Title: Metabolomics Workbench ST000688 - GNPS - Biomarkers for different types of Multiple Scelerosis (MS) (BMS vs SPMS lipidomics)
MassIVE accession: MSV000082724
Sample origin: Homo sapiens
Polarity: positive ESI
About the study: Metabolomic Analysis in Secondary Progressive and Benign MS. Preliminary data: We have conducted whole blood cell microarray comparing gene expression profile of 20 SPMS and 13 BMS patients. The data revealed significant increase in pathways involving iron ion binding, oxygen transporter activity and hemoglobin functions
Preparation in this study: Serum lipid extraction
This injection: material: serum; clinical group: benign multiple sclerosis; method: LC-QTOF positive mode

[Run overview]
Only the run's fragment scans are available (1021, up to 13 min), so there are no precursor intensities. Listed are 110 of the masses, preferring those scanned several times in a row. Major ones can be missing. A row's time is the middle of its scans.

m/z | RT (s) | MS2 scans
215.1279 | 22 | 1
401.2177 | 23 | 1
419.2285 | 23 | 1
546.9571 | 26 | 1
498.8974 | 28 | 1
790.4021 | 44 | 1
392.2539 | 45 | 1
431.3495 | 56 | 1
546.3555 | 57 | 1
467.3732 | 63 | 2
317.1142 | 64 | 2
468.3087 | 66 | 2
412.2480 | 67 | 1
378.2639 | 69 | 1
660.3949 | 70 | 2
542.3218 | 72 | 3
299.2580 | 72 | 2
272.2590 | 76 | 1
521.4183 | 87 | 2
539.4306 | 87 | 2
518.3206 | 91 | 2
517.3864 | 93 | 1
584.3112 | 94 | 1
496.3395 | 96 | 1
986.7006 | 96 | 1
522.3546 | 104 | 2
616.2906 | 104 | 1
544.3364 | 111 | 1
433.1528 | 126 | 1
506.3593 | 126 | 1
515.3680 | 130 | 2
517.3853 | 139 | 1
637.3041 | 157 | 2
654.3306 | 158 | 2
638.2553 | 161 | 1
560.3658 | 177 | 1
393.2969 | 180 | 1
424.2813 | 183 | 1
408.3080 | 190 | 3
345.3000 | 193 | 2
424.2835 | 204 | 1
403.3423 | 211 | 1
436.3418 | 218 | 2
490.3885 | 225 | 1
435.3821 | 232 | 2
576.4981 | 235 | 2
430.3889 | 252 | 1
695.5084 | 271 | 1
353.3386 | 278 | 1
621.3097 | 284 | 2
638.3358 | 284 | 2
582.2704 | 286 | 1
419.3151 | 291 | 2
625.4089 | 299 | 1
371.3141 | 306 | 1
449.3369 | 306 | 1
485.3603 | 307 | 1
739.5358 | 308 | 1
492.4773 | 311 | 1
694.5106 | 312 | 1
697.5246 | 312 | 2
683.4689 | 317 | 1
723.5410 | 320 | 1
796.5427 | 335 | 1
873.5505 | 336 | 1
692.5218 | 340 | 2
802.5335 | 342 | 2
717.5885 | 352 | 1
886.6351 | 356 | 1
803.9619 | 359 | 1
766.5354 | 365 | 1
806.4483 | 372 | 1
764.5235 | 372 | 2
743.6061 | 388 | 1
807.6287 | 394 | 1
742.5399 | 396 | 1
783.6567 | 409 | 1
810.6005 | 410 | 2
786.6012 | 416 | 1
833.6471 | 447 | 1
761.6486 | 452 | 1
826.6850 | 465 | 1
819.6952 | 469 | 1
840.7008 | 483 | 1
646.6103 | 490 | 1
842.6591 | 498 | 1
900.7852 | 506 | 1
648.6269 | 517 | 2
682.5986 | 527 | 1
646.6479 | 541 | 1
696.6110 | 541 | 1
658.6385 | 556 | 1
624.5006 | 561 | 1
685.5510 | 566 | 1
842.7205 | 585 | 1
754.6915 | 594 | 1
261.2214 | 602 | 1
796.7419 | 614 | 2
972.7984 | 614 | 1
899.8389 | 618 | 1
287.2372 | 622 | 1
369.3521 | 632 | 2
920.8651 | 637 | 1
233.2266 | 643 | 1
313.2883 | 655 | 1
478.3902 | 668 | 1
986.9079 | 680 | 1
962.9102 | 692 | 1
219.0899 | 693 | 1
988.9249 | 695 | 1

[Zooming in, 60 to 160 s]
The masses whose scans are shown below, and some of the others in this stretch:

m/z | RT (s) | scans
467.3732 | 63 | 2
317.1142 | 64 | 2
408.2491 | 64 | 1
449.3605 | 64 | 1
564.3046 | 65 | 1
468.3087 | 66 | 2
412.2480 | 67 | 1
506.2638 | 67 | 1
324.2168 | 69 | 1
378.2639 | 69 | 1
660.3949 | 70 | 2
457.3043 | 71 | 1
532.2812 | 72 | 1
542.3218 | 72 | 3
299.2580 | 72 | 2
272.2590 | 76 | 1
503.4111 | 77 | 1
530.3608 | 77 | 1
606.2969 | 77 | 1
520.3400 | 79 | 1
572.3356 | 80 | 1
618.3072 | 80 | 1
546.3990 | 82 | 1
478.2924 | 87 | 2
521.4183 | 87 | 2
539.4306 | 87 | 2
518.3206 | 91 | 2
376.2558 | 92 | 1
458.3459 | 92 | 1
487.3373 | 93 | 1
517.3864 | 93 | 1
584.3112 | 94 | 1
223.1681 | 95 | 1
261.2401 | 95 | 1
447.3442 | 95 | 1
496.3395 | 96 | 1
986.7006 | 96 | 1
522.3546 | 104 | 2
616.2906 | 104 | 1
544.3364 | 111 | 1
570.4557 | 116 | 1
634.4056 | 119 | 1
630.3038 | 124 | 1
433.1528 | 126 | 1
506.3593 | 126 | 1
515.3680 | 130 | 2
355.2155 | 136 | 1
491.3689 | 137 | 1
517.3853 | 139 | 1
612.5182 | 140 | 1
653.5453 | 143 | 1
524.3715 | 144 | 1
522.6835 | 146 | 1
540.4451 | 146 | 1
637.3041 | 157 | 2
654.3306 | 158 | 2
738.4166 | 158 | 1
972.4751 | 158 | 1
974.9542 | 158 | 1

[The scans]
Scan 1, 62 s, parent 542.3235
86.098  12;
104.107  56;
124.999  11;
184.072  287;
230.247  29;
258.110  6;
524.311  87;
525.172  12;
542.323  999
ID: Level 3: LPC 20:5 | C28H48NO7P | [M+H]+. Double-bond position and branching are not determined.
Peak formulas, by exact mass:
104.107 C5H14NO+
184.072 C5H15NO4P+
230.247 C14H32NO+
524.311 C28H47NO6P+ loss of H2O
542.323 C28H49NO7P+ precursor

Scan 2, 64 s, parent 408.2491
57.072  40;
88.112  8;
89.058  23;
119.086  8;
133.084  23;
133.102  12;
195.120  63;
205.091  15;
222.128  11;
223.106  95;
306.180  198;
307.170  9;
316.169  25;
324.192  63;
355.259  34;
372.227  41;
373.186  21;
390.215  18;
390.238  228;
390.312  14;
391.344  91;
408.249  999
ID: Ion formula probably C21H34N3O5+.
Peak formulas, by exact mass:
133.102 C10H13+
222.128 C16H16N+
223.106 C11H15N2O3+ loss of C10H19NO2
306.180 C16H24N3O3+ loss of C5H10O2
372.227 C21H30N3O3+ loss of 2 H2O
390.238 C21H32N3O4+ loss of H2O
408.249 C21H34N3O5+ precursor

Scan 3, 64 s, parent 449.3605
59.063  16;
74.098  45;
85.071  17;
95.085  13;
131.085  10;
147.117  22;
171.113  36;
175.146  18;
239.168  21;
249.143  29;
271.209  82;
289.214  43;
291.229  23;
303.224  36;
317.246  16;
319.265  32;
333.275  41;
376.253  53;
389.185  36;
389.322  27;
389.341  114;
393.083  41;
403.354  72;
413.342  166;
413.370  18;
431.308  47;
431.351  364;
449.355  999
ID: Losses from the precursor: H2O to 431.351, CH2O2 to 403.354. Fragments with one fitting formula: 147.117 C11H15+.

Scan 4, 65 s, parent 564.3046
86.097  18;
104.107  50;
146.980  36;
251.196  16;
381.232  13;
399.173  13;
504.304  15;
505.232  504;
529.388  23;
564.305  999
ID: Tentatively the lipid LPC 20:5 (C28H48NO7P, [M+Na]+).
Peak formulas, by exact mass:
104.107 C5H14NO+
505.232 C25H39NaO7P+ loss of C3H9N
564.305 C28H48NNaO7P+ precursor

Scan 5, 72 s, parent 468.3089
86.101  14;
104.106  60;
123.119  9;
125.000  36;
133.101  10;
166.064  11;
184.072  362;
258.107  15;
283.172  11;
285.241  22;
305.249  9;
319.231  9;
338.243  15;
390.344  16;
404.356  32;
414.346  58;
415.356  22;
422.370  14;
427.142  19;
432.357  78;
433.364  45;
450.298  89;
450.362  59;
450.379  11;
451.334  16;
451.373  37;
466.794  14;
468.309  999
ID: [M+H]+ of LPC 14:0, C22H46NO7P (rule-based lipid annotation).
Peak formulas, by exact mass:
104.106 C5H14NO+
125.000 C2H6O4P+
184.072 C5H15NO4P+
285.241 C17H33O3+ loss of C5H14NO4P
338.243 C16H37NO4P+ loss of C6H10O3
450.298 C22H45NO6P+ loss of H2O
468.309 C22H47NO7P+ precursor

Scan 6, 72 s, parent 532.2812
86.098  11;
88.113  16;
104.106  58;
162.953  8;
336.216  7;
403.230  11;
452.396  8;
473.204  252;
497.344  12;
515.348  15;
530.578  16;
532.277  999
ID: Fragments with one fitting formula: 104.106 C5H14NO+, 88.113 C5H14N+. Often a marker: 104.106 (choline); isomers are possible.

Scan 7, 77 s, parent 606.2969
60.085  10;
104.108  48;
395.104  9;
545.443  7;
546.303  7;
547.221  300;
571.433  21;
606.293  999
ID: Ion formula probably C30H50KNO7P+. Another ion of the same compound would help confirm this.
Peak formulas, by exact mass:
547.221 C27H41KO7P+ loss of C3H9N
606.293 C30H50KNO7P+ precursor

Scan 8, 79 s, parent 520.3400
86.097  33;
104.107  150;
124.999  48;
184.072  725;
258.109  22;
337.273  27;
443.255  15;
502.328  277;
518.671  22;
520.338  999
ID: Fragments are those of a lysophosphatidylcholine. Mass fits LPC 18:2, C26H50NO7P, as [M+H]+. The chain is known only by its carbons and double bonds.
Peak formulas, by exact mass:
86.097 C5H12N+
104.107 C5H14NO+
124.999 C2H6O4P+
184.072 C5H15NO4P+
502.328 C26H49NO6P+ loss of H2O
520.338 C26H51NO7P+ precursor

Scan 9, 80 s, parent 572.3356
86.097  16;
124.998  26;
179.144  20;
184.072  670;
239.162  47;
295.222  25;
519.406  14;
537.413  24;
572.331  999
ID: Ion formula probably C29H51NO8P+.
Peak formulas, by exact mass:
184.072 C5H15NO4P+
239.162 C14H23O3+
572.331 C29H51NO8P+ precursor

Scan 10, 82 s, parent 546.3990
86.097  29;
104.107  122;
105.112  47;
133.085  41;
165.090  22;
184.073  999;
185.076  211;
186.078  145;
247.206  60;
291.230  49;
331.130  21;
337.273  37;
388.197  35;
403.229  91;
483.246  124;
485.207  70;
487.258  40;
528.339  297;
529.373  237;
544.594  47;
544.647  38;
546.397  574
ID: Losses from the precursor: NH3 to 529.373. Fragments with one fitting formula: 104.107 C5H14NO+.

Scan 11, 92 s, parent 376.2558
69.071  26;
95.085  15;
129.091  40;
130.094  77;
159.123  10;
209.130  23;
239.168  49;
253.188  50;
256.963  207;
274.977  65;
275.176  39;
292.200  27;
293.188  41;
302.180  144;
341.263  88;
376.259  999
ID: Fragments with one fitting formula: 129.091 C7H13O2+, 95.085 C7H11+.

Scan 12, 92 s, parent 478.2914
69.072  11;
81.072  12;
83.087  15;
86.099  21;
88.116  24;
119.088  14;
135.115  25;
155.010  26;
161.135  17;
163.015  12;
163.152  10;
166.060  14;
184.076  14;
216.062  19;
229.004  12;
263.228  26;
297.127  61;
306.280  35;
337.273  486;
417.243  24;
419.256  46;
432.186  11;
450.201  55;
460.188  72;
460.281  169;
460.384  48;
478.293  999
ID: Fragments are those of a lysophosphatidylethanolamine. Mass fits LPE 18:2, C23H44NO7P, as [M+H]+.
Peak formulas, by exact mass:
135.115 C10H15+
155.010 C3H8O5P+
306.280 C20H36NO+ loss of C3H9O6P
337.273 C21H37O3+ loss of C2H8NO4P
419.256 C21H40O6P+ loss of C2H5NO
460.281 C23H43NO6P+ loss of H2O
478.293 C23H45NO7P+ precursor

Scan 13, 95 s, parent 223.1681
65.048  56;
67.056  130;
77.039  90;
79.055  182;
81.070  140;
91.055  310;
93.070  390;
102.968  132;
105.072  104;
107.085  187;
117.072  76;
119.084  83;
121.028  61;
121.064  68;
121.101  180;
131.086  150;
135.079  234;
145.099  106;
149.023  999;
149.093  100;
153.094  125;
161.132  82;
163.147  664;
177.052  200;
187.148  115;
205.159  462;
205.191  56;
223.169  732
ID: Composition C14H23O2+; not identified further.
Peak formulas, by exact mass:
77.039 C6H5+ loss of C8H18O2
79.055 C6H7+ loss of C8H16O2
81.070 C6H9+ loss of C8H14O2
91.055 C7H7+ loss of C7H16O2
93.070 C7H9+ loss of C7H14O2
107.085 C8H11+ loss of C6H12O2
121.064 C8H9O+ loss of C6H14O
121.101 C9H13+ loss of C5H10O2
135.079 C9H11O+ loss of C5H12O
161.132 C12H17+ loss of C2H6O2
163.147 C12H19+ loss of C2H4O2
187.148 C14H19+ loss of 2 H2O
205.159 C14H21O+ loss of H2O
223.169 C14H23O2+ precursor

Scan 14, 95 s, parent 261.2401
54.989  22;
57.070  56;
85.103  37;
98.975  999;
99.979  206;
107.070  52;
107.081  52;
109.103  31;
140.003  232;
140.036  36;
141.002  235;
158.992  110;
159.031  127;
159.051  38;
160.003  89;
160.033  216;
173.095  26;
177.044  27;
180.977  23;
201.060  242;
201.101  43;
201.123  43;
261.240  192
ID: Fragments with one fitting formula: 57.070 C4H9+.

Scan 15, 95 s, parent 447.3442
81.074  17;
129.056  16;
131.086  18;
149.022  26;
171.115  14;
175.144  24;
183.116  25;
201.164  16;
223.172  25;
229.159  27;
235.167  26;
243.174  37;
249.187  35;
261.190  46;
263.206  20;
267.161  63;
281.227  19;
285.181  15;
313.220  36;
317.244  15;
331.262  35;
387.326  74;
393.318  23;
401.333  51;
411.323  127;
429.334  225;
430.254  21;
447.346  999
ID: Ion formula probably C28H47O4+.
Peak formulas, by exact mass:
131.086 C10H11+
149.022 C8H5O3+
183.116 C14H15+
201.164 C15H21+
229.159 C16H21O+
235.167 C15H23O2+
243.174 C17H23O+
331.262 C22H35O2+ loss of C6H12O2
387.326 C26H43O2+ loss of C2H4O2
411.323 C28H43O2+ loss of 2 H2O
429.334 C28H45O3+ loss of H2O
447.346 C28H47O4+ precursor

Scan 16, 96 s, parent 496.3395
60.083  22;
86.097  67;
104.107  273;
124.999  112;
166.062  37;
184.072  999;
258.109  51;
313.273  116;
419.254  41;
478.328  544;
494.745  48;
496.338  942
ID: LPC 16:0, C24H50NO7P, [M+H]+; lysophosphatidylcholine by its class-specific fragments.
Peak formulas, by exact mass:
86.097 C5H12N+
104.107 C5H14NO+
124.999 C2H6O4P+
184.072 C5H15NO4P+
258.109 C8H21NO6P+
313.273 C19H37O3+ loss of C5H14NO4P
419.254 C21H40O6P+
478.328 C24H49NO6P+ loss of H2O
496.338 C24H51NO7P+ precursor

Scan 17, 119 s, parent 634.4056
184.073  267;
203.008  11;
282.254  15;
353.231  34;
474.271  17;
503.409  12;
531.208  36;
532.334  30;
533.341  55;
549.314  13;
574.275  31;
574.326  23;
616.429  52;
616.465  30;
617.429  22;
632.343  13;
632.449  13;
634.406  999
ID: Tentatively the lipid PS 26:0 (C32H62NO10P, [M+H-H2O]+).
Peak formulas, by exact mass:
184.073 C5H15NO4P+
353.231 C20H33O5+
532.334 C31H49O5P+•
533.341 C31H50O5P+
549.314 C27H50O9P+ loss of C5H11N
634.406 C32H61NO9P+ precursor

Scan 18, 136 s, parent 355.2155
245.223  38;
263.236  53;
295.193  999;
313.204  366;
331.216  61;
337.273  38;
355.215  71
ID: Losses from the precursor: C2H2O to 313.204, C2H4O2 to 295.193. Formula candidates: C17H31N4O2S+ 0.08.

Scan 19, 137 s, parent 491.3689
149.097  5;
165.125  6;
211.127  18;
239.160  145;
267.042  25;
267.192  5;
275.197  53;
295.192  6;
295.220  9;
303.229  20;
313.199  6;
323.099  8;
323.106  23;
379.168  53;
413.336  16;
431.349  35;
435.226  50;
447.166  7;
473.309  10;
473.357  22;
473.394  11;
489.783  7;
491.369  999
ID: Losses from the precursor: H2O to 473.357, C2H4O2 to 431.349.

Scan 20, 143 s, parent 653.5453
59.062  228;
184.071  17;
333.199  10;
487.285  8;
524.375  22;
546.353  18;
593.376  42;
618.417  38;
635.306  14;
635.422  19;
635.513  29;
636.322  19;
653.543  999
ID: Composition C38H73N2O6+; not identified further. Another ion of the same compound would help confirm this.

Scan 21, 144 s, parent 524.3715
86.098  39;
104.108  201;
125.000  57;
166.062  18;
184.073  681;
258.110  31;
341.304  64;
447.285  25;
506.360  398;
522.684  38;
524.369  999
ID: Lipid: LPC 18:0 (C26H54NO7P, [M+H]+).
Peak formulas, by exact mass:
104.108 C5H14NO+
125.000 C2H6O4P+
184.073 C5H15NO4P+
258.110 C8H21NO6P+
341.304 C21H41O3+ loss of C5H14NO4P
506.360 C26H53NO6P+ loss of H2O
524.369 C26H55NO7P+ precursor

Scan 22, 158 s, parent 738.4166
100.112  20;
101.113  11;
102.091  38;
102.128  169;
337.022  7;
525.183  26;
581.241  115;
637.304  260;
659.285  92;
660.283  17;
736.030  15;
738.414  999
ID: Fragments with one fitting formula: 102.128 C6H16N+, 100.112 C6H14N+.

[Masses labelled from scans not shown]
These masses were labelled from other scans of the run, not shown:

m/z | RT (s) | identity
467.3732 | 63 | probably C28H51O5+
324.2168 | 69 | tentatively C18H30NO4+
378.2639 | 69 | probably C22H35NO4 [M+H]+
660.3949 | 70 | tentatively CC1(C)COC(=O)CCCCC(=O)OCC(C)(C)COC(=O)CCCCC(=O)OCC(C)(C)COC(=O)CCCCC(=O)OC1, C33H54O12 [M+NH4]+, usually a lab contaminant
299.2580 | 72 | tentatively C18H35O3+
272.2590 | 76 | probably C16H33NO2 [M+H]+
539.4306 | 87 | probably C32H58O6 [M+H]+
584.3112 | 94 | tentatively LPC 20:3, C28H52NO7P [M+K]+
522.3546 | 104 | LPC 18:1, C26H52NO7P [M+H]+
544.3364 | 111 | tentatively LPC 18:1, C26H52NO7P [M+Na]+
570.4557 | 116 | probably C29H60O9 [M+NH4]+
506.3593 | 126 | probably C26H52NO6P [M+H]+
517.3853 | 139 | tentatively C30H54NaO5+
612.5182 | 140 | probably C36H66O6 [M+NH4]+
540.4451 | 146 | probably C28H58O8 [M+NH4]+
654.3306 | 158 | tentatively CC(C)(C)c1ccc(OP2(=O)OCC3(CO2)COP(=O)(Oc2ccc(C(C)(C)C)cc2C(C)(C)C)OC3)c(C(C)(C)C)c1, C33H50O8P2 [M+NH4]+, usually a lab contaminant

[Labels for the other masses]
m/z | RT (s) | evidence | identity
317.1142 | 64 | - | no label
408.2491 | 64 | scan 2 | tentatively C21H34N3O5+
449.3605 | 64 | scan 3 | no label
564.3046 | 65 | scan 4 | tentatively LPC 20:5, C28H48NO7P [M+Na]+
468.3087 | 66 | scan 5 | LPC 14:0, C22H46NO7P [M+H]+
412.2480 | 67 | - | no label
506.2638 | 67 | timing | probably [M+K]+ of the molecule that gives 468.3087 (LPC 14:0)
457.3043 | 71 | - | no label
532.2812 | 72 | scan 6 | no label
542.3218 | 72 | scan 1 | LPC 20:5, C28H48NO7P [M+H]+
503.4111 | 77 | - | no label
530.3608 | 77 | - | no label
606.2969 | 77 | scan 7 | tentatively C30H50KNO7P+
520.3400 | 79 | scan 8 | LPC 18:2, C26H50NO7P [M+H]+
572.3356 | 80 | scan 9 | tentatively C29H51NO8P+
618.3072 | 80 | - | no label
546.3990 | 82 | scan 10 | no label
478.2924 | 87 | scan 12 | LPE 18:2, C23H44NO7P [M+H]+
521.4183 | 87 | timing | probably [M+H-H2O]+ of the molecule that gives 539.4306 (C32H58O6)
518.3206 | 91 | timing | probably [M+Na]+ of the molecule that gives 496.3395 (LPC 16:0)
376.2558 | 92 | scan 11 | no label
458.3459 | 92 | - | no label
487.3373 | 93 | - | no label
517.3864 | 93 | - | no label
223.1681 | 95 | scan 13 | C14H23O2+
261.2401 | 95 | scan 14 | no label
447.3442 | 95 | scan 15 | tentatively C28H47O4+
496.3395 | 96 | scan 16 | LPC 16:0, C24H50NO7P [M+H]+
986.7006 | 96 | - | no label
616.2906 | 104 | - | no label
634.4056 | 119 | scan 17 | tentatively PS 26:0, C32H62NO10P [M+H-H2O]+
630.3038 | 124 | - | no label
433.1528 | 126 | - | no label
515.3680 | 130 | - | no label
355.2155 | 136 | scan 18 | no label
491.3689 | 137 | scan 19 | no label
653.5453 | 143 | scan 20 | probably C38H73N2O6+
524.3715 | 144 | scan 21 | LPC 18:0, C26H54NO7P [M+H]+
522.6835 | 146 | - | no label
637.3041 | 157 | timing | probably [M+H]+ of the molecule that gives 654.3306 (C33H50O8P2), usually a lab contaminant
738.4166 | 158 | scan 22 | no label
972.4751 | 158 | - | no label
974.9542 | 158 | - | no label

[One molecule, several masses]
- At 66 s, 2 masses probably come from one molecule, LPC 14:0 (C22H46NO7P): 468.3087 [M+H]+ and 506.2638 [M+K]+.
- At 87 s, 2 masses probably come from one molecule, C32H58O6: 539.4306 [M+H]+ and 521.4183 [M+H-H2O]+.
- At 96 s, 2 masses probably come from one molecule, LPC 16:0 (C24H50NO7P): 496.3395 [M+H]+ and 518.3206 [M+Na]+.
- At 158 s, 2 masses probably come from one molecule, tentatively CC(C)(C)c1ccc(OP2(=O)OCC3(CO2)COP(=O)(Oc2ccc(C(C)(C)C)cc2C(C)(C)C)OC3)c(C(C)(C)C)c1 (C33H50O8P2), usually a lab contaminant: 654.3306 [M+NH4]+ and 637.3041 [M+H]+.